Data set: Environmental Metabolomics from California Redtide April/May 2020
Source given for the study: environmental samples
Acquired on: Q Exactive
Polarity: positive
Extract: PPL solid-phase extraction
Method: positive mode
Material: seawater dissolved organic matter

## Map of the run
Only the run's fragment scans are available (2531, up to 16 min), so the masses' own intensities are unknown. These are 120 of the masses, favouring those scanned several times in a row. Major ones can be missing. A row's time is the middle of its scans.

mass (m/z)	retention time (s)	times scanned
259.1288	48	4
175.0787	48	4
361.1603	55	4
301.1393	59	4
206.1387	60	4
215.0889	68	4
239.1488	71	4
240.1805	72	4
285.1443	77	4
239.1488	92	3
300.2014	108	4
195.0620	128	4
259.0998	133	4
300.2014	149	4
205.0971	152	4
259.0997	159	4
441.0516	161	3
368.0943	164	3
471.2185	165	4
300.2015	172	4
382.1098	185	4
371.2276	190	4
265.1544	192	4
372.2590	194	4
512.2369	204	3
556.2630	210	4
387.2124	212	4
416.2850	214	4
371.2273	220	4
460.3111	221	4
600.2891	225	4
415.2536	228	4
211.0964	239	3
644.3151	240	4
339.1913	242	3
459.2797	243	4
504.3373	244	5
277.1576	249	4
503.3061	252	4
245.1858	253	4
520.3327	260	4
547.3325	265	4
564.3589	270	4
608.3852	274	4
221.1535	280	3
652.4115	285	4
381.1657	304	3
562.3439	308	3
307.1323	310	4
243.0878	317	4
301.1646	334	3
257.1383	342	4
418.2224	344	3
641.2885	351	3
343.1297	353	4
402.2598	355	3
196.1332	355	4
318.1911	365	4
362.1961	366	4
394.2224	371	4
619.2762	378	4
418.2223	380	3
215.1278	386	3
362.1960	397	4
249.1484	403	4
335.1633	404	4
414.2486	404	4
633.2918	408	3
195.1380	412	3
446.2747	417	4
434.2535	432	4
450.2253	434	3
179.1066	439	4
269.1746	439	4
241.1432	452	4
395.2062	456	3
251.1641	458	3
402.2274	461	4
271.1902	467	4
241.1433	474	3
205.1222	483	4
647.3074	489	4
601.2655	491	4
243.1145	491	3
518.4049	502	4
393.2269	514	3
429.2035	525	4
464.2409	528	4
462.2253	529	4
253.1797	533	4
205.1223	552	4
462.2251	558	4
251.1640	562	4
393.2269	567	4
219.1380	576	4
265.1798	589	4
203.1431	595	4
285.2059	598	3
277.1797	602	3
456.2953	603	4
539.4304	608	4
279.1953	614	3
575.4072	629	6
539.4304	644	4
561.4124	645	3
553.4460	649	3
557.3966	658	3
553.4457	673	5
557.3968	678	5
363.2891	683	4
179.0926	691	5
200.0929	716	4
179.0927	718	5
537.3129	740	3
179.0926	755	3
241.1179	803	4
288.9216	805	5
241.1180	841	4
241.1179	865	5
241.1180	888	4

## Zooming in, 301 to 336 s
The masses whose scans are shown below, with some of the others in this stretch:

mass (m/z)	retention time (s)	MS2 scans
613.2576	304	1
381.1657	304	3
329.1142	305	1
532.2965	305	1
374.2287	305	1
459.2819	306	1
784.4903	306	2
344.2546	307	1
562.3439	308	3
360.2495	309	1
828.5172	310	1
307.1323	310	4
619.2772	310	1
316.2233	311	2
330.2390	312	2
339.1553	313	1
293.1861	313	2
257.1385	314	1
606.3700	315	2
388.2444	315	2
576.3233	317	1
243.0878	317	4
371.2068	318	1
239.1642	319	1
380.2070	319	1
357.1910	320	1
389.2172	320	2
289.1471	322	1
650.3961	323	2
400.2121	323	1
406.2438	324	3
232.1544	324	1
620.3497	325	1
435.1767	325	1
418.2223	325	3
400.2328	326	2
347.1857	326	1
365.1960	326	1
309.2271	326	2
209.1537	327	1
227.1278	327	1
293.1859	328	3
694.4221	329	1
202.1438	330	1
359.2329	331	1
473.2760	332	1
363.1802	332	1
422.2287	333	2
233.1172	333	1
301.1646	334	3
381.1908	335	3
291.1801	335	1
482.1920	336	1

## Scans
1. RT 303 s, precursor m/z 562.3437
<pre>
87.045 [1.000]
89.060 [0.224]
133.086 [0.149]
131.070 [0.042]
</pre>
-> C24H52NO13+; most likely C24H48O13 as [M+NH4]+. No structure assigned. Estimated probability 1.00.
Annotated peaks:
- m/z 87.045 C4H7O2+
- m/z 89.060 C4H9O2+
- m/z 131.070 C6H11O3+
Chance of each structure for C24H48O13 [M+NH4]+:
- CC(=O)OCCOCCOCCOCCOCCOCCOCCOCCOCCOCCOCCO (in silico), p=22%
- other, p=78%

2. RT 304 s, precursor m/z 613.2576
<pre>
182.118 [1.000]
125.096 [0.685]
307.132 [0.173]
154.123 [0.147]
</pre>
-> Best ion formula, uncertain: C24H45N4O10S2+. This ion alone may not settle the call. Estimated probability 0.66.
Annotated peaks:
- m/z 125.096 C8H13O+
- m/z 154.123 C9H16NO+
- m/z 182.118 C10H16NO2+

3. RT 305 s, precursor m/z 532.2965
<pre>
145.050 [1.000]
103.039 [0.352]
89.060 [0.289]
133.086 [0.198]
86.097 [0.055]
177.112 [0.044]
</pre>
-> Best ion formula, uncertain: C22H46NO13+. This spectrum alone may not be enough to confirm it. Estimated probability 0.71.
Annotated peaks:
- m/z 89.060 C4H9O2+
- m/z 103.039 C4H7O3+
- m/z 145.050 C6H9O4+
- m/z 177.112 C8H17O4+
Chance of each structure for C22H42O13 [M+NH4]+:
- O=C(O)CCC(=O)OCCOCCOCCOCCOCCOCCOCCOCCOCCO (in silico), p=8%
- O=C(O)CCOCCOCCOCCOCCOCCOCCOCCOCCOCCC(=O)O, p=6%
- other, p=86%

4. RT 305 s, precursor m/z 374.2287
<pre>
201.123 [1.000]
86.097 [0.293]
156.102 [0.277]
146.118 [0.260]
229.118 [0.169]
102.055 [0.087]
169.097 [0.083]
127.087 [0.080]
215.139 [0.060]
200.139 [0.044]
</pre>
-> C17H32N3O6+; most likely C17H31N3O6 as [M+H]+. No structure assigned. Estimated probability 0.99.
Annotated peaks:
- m/z 86.097 C5H12N+
- m/z 102.055 C4H8NO2+
- m/z 127.087 C6H11N2O+
- m/z 146.118 C7H16NO2+
- m/z 156.102 C8H14NO2+
- m/z 169.097 C8H13N2O2+
- m/z 200.139 C9H18N3O2+
- m/z 201.123 C9H17N2O3+
- m/z 215.139 C10H19N2O3+
- m/z 229.118 C10H17N2O4+

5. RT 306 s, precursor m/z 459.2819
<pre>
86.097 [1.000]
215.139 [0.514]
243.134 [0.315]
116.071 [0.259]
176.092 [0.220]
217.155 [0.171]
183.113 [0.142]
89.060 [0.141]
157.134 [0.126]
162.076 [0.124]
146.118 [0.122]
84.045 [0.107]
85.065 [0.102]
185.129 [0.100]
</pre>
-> Best ion formula, uncertain: C21H39N4O7+. Estimated probability 0.55.
Annotated peaks:
- m/z 84.045 C4H6NO+
- m/z 85.065 C5H9O+
- m/z 86.097 C5H12N+
- m/z 89.060 C4H9O2+
- m/z 116.071 C5H10NO2+
- m/z 146.118 C7H16NO2+
- m/z 157.134 C8H17N2O+
- m/z 162.076 C6H12NO4+
- m/z 176.092 C7H14NO4+
- m/z 183.113 C9H15N2O2+
- m/z 185.129 C9H17N2O2+
- m/z 215.139 C10H19N2O3+
- m/z 217.155 C10H21N2O3+
- m/z 243.134 C11H19N2O4+

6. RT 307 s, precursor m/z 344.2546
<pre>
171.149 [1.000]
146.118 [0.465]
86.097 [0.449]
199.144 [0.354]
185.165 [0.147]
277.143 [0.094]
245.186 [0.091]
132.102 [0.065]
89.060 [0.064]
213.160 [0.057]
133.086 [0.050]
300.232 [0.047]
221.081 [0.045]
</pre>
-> C17H34N3O4+; most likely C17H33N3O4 as [M+H]+. No structure assigned. Estimated probability 0.97.
Annotated peaks:
- m/z 86.097 C5H12N+
- m/z 132.102 C6H14NO2+
- m/z 146.118 C7H16NO2+
- m/z 171.149 C9H19N2O+
- m/z 185.165 C10H21N2O+
- m/z 199.144 C10H19N2O2+
- m/z 213.160 C11H21N2O2+
- m/z 245.186 C12H25N2O3+ loss of C5H9NO

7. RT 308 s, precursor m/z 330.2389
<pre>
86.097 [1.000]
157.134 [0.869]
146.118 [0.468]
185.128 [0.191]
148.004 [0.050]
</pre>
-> C16H32N3O4+; most likely C16H31N3O4 as [M+H]+. No structure assigned. Estimated probability 0.99.
Annotated peaks:
- m/z 86.097 C5H12N+
- m/z 146.118 C7H16NO2+
- m/z 157.134 C8H17N2O+
- m/z 185.128 C9H17N2O2+

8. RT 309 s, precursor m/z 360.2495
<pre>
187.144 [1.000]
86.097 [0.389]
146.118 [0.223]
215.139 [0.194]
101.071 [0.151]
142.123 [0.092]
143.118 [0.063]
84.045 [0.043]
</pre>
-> C17H34N3O5+; most likely C17H33N3O5 as [M+H]+. No structure assigned. Estimated probability 0.99.
Annotated peaks:
- m/z 84.045 C4H6NO+
- m/z 86.097 C5H12N+
- m/z 101.071 C4H9N2O+
- m/z 142.123 C8H16NO+
- m/z 143.118 C7H15N2O+
- m/z 146.118 C7H16NO2+
- m/z 187.144 C9H19N2O2+
- m/z 215.139 C10H19N2O3+

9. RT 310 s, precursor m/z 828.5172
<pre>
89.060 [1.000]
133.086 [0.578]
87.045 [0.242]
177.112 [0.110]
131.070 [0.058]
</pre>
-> Likely OCCOCCOCCOCCOCCOCCOCCOCCOCCOCCOCCOCCOCCOCCOCCOCCOCCOCCO (C36H74O19, [M+NH4]+). Estimated probability 0.70. Class: Organooxygen compounds.
Annotated peaks:
- m/z 87.045 C4H7O2+
- m/z 89.060 C4H9O2+ (*CCOCCO)
- m/z 131.070 C6H11O3+
- m/z 177.112 C8H17O4+ (*CCOCCOCCOCCO)
Chance of each structure for C36H74O19 [M+NH4]+:
- OCCOCCOCCOCCOCCOCCOCCOCCOCCOCCOCCOCCOCCOCCOCCOCCOCCOCCO, p=70%
- other, p=30%

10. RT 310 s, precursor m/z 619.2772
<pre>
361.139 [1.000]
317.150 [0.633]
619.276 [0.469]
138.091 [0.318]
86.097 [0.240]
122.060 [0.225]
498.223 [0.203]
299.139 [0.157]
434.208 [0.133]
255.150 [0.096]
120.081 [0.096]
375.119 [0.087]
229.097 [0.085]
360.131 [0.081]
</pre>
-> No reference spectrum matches. Formula: undetermined. Small ions: 138.091 C8H12NO+, 122.060 C7H8NO+, 120.081 C8H10N+, 86.097 C5H12N+. Often a marker: 86.097 (leucine or isoleucine immonium); isomers are possible.

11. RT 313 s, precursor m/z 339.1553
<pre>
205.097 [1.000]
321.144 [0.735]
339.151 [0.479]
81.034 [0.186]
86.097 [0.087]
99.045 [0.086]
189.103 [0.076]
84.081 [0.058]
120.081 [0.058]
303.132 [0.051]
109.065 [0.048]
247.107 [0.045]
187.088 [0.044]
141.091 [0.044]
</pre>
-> Best ion formula, uncertain: C16H23N2O6+. Estimated probability 0.65.
Annotated peaks:
- m/z 81.034 C5H5O+
- m/z 84.081 C5H10N+
- m/z 86.097 C5H12N+
- m/z 99.045 C5H7O2+
- m/z 109.065 C7H9O+
- m/z 120.081 C8H10N+
- m/z 141.091 C8H13O2+
- m/z 189.103 C11H13N2O+
- m/z 205.097 C11H13N2O2+

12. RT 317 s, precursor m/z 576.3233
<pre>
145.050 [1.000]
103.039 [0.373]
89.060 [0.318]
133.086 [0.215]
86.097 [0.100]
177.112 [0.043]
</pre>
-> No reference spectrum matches. Formula: undetermined. Small ions: 145.050 C6H9O4+, 103.039 C4H7O3+, 89.060 C4H9O2+, 86.097 C5H12N+. Often a marker: 89.060 (polyethylene glycol unit); isomers are possible.

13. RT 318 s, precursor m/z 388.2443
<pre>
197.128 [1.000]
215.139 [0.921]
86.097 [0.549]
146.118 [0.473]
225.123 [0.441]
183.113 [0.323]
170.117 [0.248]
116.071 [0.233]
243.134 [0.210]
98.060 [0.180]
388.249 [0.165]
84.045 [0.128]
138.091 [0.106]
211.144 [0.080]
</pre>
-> C18H34N3O6+; most likely C18H33N3O6 as [M+H]+. No structure assigned. Estimated probability 1.00.
Annotated peaks:
- m/z 84.045 C4H6NO+
- m/z 86.097 C5H12N+
- m/z 98.060 C5H8NO+
- m/z 116.071 C5H10NO2+
- m/z 138.091 C8H12NO+
- m/z 146.118 C7H16NO2+
- m/z 170.117 C9H16NO2+
- m/z 183.113 C9H15N2O2+
- m/z 197.128 C10H17N2O2+
- m/z 211.144 C11H19N2O2+
- m/z 215.139 C10H19N2O3+
- m/z 225.123 C11H17N2O3+
- m/z 243.134 C11H19N2O4+
- m/z 388.249 C18H34N3O6+ (precursor)

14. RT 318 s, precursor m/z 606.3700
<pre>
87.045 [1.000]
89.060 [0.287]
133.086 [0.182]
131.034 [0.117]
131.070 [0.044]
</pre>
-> C26H56NO14+; most likely C26H52O14 as [M+NH4]+. No structure assigned. Estimated probability 1.00.
Annotated peaks:
- m/z 87.045 C4H7O2+
- m/z 89.060 C4H9O2+
- m/z 131.034 C5H7O4+
- m/z 131.070 C6H11O3+
Chance of each structure for C26H52O14 [M+NH4]+:
- CC(=O)OCCOCCOCCOCCOCCOCCOCCOCCOCCOCCOCCOCCO (in silico), p=23%
- other, p=77%

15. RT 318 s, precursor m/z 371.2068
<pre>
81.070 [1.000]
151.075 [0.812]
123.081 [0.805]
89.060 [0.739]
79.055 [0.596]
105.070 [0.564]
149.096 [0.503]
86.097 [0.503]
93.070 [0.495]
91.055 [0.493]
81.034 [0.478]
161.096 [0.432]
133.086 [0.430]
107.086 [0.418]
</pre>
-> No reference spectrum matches. Formula: undetermined. Small ions: 149.096 C10H13O+, 107.086 C8H11+, 105.070 C8H9+, 93.070 C7H9+, 91.055 C7H7+, 89.060 C4H9O2+, 86.097 C5H12N+. Often a marker: 91.055 (benzyl or tropylium), 89.060 (polyethylene glycol unit), 86.097 (leucine or isoleucine immonium); isomers are possible.

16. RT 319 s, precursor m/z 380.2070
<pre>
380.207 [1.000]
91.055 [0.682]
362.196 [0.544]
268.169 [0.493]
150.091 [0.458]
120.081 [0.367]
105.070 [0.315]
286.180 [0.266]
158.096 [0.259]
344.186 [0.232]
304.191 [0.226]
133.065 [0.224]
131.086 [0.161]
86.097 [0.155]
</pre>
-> C20H30NO6+; most likely C20H29NO6 as [M+H]+. No structure assigned. Estimated probability 0.91.
Annotated peaks:
- m/z 86.097 C5H12N+
- m/z 91.055 C7H7+
- m/z 105.070 C8H9+
- m/z 120.081 C8H10N+
- m/z 131.086 C10H11+
- m/z 133.065 C9H9O+
- m/z 150.091 C9H12NO+
- m/z 158.096 C11H12N+
- m/z 268.169 C18H22NO+
- m/z 286.180 C18H24NO2+ loss of C2H6O4
- m/z 304.191 C18H26NO3+ loss of C2H4O3
- m/z 344.186 C20H26NO4+ loss of 2 H2O
- m/z 362.196 C20H28NO5+ loss of H2O
- m/z 380.207 C20H30NO6+ (precursor)

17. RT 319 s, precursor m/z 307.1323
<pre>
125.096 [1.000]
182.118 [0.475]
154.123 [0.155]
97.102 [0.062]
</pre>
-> C12H23N2O5S+; most likely C12H22N2O5S as [M+H]+. No structure assigned. Estimated probability 0.98. Class: Carboxylic acids and derivatives.
Annotated peaks:
- m/z 97.102 C7H13+
- m/z 125.096 C8H13O+
- m/z 154.123 C9H16NO+
- m/z 182.118 C10H16NO2+
Chance of each structure for C12H22N2O5S [M+H]+:
- CCCCCC=CC(=O)NCC(=O)NCCS(=O)(=O)O (in silico), p=18%
- other, p=82%

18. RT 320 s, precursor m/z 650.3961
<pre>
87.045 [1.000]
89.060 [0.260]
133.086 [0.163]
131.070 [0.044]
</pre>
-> Likely CC(=O)OCCOCCOCCOCCOCCOCCOCCOCCOCCOCCOCCOCCOCCO (C28H56O15, [M+NH4]+). Estimated probability 0.75.
Annotated peaks:
- m/z 87.045 C4H7O2+
- m/z 89.060 C4H9O2+
- m/z 131.070 C6H11O3+
Chance of each structure for C28H56O15 [M+NH4]+:
- CC(=O)OCCOCCOCCOCCOCCOCCOCCOCCOCCOCCOCCOCCOCCO, p=75%
- other, p=25%

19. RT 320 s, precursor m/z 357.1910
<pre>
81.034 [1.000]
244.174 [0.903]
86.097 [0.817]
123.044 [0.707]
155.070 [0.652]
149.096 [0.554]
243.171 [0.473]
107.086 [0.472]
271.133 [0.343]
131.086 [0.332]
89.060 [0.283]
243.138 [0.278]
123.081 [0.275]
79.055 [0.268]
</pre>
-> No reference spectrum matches. Formula: undetermined. Small ions: 155.070 C8H11O3+, 149.096 C10H13O+, 131.086 C10H11+, 123.044 C7H7O2+, 107.086 C8H11+, 89.060 C4H9O2+, 86.097 C5H12N+. Often a marker: 89.060 (polyethylene glycol unit), 86.097 (leucine or isoleucine immonium); isomers are possible.

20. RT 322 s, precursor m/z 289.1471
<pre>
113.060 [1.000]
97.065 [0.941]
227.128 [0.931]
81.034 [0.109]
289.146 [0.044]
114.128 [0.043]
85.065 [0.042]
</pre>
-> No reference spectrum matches. Formula candidates: C14H25O4S+ 0.42. Small ions: 113.060 C6H9O2+, 97.065 C6H9O+, 81.034 C5H5O+.

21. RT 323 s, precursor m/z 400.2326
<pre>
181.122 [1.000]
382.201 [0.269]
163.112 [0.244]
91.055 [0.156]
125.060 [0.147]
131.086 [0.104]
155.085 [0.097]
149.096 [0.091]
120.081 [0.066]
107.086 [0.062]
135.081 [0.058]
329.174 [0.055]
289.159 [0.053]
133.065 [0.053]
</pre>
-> C20H34NO7+; most likely C20H30O7 as [M+NH4]+. No structure assigned. Estimated probability 0.82.
Annotated peaks:
- m/z 91.055 C7H7+
- m/z 107.086 C8H11+
- m/z 125.060 C7H9O2+
- m/z 131.086 C10H11+
- m/z 133.065 C9H9O+
- m/z 135.081 C9H11O+
- m/z 149.096 C10H13O+
- m/z 155.085 C12H11+
- m/z 163.112 C11H15O+
- m/z 181.122 C11H17O2+
- m/z 329.174 C20H25O4+

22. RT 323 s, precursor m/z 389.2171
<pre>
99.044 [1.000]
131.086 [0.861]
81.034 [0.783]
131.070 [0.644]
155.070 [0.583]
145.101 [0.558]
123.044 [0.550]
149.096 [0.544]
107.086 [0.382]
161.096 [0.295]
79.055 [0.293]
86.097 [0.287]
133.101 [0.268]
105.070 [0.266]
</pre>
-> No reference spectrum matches. Formula: undetermined. Small ions: 161.096 C11H13O+, 155.070 C8H11O3+, 149.096 C10H13O+, 131.086 C10H11+, 131.070 C6H11O3+, 123.044 C7H7O2+, 107.086 C8H11+, 105.070 C8H9+, 99.044 C5H7O2+, 86.097 C5H12N+, 81.034 C5H5O+. Often a marker: 86.097 (leucine or isoleucine immonium); isomers are possible.

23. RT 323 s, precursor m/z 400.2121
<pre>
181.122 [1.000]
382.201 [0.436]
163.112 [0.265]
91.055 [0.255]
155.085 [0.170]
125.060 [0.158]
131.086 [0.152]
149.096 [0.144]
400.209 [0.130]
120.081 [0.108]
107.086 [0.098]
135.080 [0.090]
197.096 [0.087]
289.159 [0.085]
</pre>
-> Best ion formula, uncertain: C23H30NO5+. Estimated probability 0.82.
Annotated peaks:
- m/z 91.055 C7H7+
- m/z 107.086 C8H11+
- m/z 120.081 C8H10N+
- m/z 125.060 C7H9O2+
- m/z 131.086 C10H11+
- m/z 135.080 C9H11O+
- m/z 149.096 C10H13O+
- m/z 155.085 C12H11+
- m/z 163.112 C11H15O+
- m/z 181.122 C11H17O2+
- m/z 197.096 C14H13O+
- m/z 289.159 C21H21O+
- m/z 382.201 C23H28NO4+ loss of H2O
- m/z 400.209 C23H30NO5+ (precursor)

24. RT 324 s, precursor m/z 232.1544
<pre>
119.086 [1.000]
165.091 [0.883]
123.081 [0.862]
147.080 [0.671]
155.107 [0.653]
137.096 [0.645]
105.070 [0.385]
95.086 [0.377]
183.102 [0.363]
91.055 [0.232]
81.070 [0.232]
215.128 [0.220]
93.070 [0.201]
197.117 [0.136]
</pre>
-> Composition C11H22NO4+; not identified further. Estimated probability 1.00.
Annotated peaks:
- m/z 81.070 C6H9+
- m/z 91.055 C7H7+
- m/z 93.070 C7H9+
- m/z 95.086 C7H11+
- m/z 105.070 C8H9+
- m/z 119.086 C9H11+
- m/z 137.096 C9H13O+
- m/z 147.080 C10H11O+
- m/z 155.107 C9H15O2+ loss of C2H7NO2
- m/z 165.091 C10H13O2+
- m/z 183.102 C10H15O3+
- m/z 197.117 C11H17O3+ loss of H2O + NH3
- m/z 215.128 C11H19O4+ loss of NH3

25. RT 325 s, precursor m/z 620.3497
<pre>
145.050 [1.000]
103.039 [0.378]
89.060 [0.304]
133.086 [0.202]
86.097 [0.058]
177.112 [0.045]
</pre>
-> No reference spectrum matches. Formula: undetermined. Small ions: 145.050 C6H9O4+, 103.039 C4H7O3+, 89.060 C4H9O2+, 86.097 C5H12N+. Often a marker: 89.060 (polyethylene glycol unit); isomers are possible.

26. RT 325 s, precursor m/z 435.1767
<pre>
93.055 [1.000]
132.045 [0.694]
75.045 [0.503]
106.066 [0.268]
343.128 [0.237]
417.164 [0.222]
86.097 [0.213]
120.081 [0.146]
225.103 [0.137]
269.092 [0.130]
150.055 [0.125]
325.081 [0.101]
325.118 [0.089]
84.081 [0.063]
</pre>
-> C21H27N2O8+; most likely C21H26N2O8 as [M+H]+. No structure assigned. Estimated probability 0.84.
Annotated peaks:
- m/z 75.045 C3H7O2+
- m/z 84.081 C5H10N+
- m/z 86.097 C5H12N+
- m/z 93.055 C3H9O3+
- m/z 106.066 C7H8N+
- m/z 120.081 C8H10N+
- m/z 132.045 C8H6NO+
- m/z 150.055 C8H8NO2+
- m/z 225.103 C14H13N2O+
- m/z 269.092 C15H13N2O3+
Chance of each structure for C21H26N2O8 [M+H]+:
- O=C(Nc1ccc(Cc2ccc(NC(=O)OCC(O)CO)cc2)cc1)OCC(O)CO (in silico), p=20%
- O=C(Nc1ccc(Cc2ccc(NC(=O)OC(CO)CO)cc2)cc1)OC(CO)CO, p=3%
- other, p=77%

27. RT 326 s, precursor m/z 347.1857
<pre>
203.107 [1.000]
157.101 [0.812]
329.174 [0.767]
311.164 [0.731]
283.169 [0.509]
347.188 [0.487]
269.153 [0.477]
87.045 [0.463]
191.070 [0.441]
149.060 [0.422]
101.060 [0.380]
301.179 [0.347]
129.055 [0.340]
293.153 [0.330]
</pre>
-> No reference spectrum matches. Formula: undetermined. Small ions: 157.101 C12H13+, 129.055 C6H9O3+, 101.060 C5H9O2+, 87.045 C4H7O2+.

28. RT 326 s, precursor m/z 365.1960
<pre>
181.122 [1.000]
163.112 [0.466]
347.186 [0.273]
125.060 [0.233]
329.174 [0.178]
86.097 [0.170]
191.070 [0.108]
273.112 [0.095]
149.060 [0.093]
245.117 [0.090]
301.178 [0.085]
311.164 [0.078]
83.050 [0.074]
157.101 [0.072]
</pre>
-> Elutes with scan 21, and together they fit one molecule, C20H30O7, as [M+NH4]+ there and [M+H-H2O]+ here. That would make the ion C20H29O6+.
Annotated peaks:
- m/z 83.050 C5H7O+
- m/z 125.060 C7H9O2+
- m/z 149.060 C9H9O2+
- m/z 157.101 C12H13+
- m/z 163.112 C11H15O+
- m/z 181.122 C11H17O2+
- m/z 191.070 C11H11O3+
- m/z 245.117 C15H17O3+
- m/z 311.164 C20H23O3+ loss of 3 H2O
- m/z 347.186 C20H27O5+ loss of H2O

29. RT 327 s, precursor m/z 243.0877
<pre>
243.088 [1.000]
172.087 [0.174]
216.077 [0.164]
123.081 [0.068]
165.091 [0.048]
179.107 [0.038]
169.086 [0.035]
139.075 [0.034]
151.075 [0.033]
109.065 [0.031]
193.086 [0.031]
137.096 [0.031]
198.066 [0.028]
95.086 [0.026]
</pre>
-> Likely lumichrome, Cc1cc2nc3[nH]c(=O)[nH]c(=O)c3nc2cc1C or a close isomer (C12H10N4O2, [M+H]+). Estimated probability 0.88.
Annotated peaks:
- m/z 172.087 C10H10N3+ loss of C2HNO2
- m/z 198.066 C11H8N3O+ loss of CH3NO
- m/z 216.077 C11H10N3O2+ loss of HCN
- m/z 243.088 C12H11N4O2+ (precursor)

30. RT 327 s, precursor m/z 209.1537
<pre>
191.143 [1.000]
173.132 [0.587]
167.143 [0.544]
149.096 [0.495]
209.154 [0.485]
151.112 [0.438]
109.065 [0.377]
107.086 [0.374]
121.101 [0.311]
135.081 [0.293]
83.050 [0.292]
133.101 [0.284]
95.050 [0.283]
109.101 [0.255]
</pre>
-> Composition C13H21O2+; not identified further. Estimated probability 1.00.
Annotated peaks:
- m/z 83.050 C5H7O+
- m/z 95.050 C6H7O+
- m/z 107.086 C8H11+
- m/z 109.065 C7H9O+
- m/z 109.101 C8H13+
- m/z 135.081 C9H11O+ loss of C4H10O
- m/z 149.096 C10H13O+ loss of C3H8O
- m/z 151.112 C10H15O+ loss of C3H6O
- m/z 167.143 C11H19O+ loss of C2H2O
- m/z 173.132 C13H17+ loss of 2 H2O
- m/z 191.143 C13H19O+ loss of H2O
- m/z 209.154 C13H21O2+ (precursor)

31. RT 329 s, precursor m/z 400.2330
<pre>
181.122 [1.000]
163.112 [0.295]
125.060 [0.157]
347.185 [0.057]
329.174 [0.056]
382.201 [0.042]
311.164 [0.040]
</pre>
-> C20H34NO7+; most likely C20H30O7 as [M+NH4]+. No structure assigned. This scan alone may not settle the call. Estimated probability 0.77.
Annotated peaks:
- m/z 125.060 C7H9O2+
- m/z 163.112 C11H15O+
- m/z 181.122 C11H17O2+
- m/z 311.164 C20H23O3+
- m/z 329.174 C20H25O4+
- m/z 347.185 C20H27O5+ loss of 2 H2O + NH3

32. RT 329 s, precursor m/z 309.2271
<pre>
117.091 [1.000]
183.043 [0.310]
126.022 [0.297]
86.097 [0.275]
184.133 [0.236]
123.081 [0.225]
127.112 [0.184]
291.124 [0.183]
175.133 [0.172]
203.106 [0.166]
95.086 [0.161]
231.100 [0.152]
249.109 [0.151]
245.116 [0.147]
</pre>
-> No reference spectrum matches. Formula: undetermined. Small ions: 117.091 C6H13O2+, 95.086 C7H11+, 86.097 C5H12N+. Often a marker: 86.097 (leucine or isoleucine immonium); isomers are possible.

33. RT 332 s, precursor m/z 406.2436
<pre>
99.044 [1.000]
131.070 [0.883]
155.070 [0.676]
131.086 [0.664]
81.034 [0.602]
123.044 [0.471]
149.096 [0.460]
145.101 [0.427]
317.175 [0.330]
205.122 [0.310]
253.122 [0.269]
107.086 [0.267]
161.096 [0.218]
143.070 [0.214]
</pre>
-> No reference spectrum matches. Formula candidates: C19H36NO8+ 0.64. Under C19H36NO8+: assigned product ions: 317.175 C19H25O4+, 205.122 C13H17O2+, 161.096 C11H13O+, 155.070 C8H11O3+, 149.096 C10H13O+, 143.070 C7H11O3+, 131.086 C10H11+, 131.070 C6H11O3+, 123.044 C7H7O2+, 107.086 C8H11+, 99.044 C5H7O2+, 81.034 C5H5O+.

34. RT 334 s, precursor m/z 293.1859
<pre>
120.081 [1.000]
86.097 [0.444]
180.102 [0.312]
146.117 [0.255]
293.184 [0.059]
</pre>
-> C16H25N2O3+; most likely C16H24N2O3 as [M+H]+. No structure assigned. Estimated probability 0.99.
Annotated peaks:
- m/z 86.097 C5H12N+
- m/z 120.081 C8H10N+
- m/z 146.117 C7H16NO2+
- m/z 180.102 C10H14NO2+
- m/z 293.184 C16H25N2O3+ (precursor)
Chance of each structure for C16H24N2O3 [M+H]+:
- COC(=O)C(CC(C)C)NC(=O)C(N)Cc1ccccc1, p=46%
- COC(=O)C(Cc1ccccc1)NC(=O)C(N)CC(C)C, p=7%
- CCC(C)C(NC(=O)C(N)Cc1ccccc1)C(=O)OC (in silico), p=3%
- other, p=44%

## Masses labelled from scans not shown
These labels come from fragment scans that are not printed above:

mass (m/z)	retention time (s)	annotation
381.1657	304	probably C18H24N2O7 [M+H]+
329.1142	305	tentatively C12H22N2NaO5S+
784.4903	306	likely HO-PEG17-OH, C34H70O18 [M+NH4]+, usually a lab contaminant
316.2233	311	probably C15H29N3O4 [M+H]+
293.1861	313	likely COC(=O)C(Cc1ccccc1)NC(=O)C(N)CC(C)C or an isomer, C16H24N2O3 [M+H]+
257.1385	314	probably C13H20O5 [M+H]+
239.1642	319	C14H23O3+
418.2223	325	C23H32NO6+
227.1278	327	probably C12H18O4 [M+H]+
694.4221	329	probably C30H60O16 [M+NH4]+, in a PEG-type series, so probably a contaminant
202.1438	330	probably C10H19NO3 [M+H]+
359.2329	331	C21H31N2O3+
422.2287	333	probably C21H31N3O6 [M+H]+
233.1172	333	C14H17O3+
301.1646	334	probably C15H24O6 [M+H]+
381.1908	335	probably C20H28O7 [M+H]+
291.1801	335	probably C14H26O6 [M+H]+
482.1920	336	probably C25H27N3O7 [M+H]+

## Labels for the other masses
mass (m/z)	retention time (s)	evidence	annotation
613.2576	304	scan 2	tentatively C24H45N4O10S2+
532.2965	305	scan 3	tentatively C22H46NO13+
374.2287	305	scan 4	probably C17H31N3O6 [M+H]+
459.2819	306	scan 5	tentatively C21H39N4O7+
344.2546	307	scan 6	probably C17H33N3O4 [M+H]+
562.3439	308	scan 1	probably C24H48O13 [M+NH4]+, in a PEG-type series, so probably a contaminant
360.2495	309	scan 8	probably C17H33N3O5 [M+H]+
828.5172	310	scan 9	likely OCCOCCOCCOCCOCCOCCOCCOCCOCCOCCOCCOCCOCCOCCOCCOCCOCCOCCO, C36H74O19 [M+NH4]+, usually a lab contaminant
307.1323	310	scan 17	probably C12H22N2O5S [M+H]+
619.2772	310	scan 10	no label
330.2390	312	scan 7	probably C16H31N3O4 [M+H]+
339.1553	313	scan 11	tentatively C16H23N2O6+
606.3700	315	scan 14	probably C26H52O14 [M+NH4]+, in a PEG-type series, so probably a contaminant
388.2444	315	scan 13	probably C18H33N3O6 [M+H]+
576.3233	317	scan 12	no label
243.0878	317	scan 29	likely lumichrome or an isomer, C12H10N4O2 [M+H]+
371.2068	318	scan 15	no label
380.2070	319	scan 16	probably C20H29NO6 [M+H]+
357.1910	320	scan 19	no label
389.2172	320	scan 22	no label
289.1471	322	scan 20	no label
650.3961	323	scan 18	likely CC(=O)OCCOCCOCCOCCOCCOCCOCCOCCOCCOCCOCCOCCOCCO, C28H56O15 [M+NH4]+, usually a lab contaminant
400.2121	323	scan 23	tentatively C23H30NO5+
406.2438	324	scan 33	no label
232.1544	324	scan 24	C11H22NO4+
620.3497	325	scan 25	no label
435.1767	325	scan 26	probably C21H26N2O8 [M+H]+
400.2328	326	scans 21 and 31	probably C20H30O7 [M+NH4]+
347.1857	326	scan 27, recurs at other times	no label (perhaps background, or a peak's tail)
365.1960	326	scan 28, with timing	probably [M+H-H2O]+ of the molecule that gives 400.2328 (C20H30O7)
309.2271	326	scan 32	no label
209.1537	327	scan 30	C13H21O2+
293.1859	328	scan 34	probably C16H24N2O3 [M+H]+
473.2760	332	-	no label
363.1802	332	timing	probably [M+H-H2O]+ of the molecule that gives 381.1908 (C20H28O7)

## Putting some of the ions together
- At 326 s, 2 masses probably come from one molecule, C20H30O7: 400.2328 [M+NH4]+ and 365.1960 [M+H-H2O]+.
- At 335 s, 2 masses probably come from one molecule, C20H28O7: 381.1908 [M+H]+ and 363.1802 [M+H-H2O]+.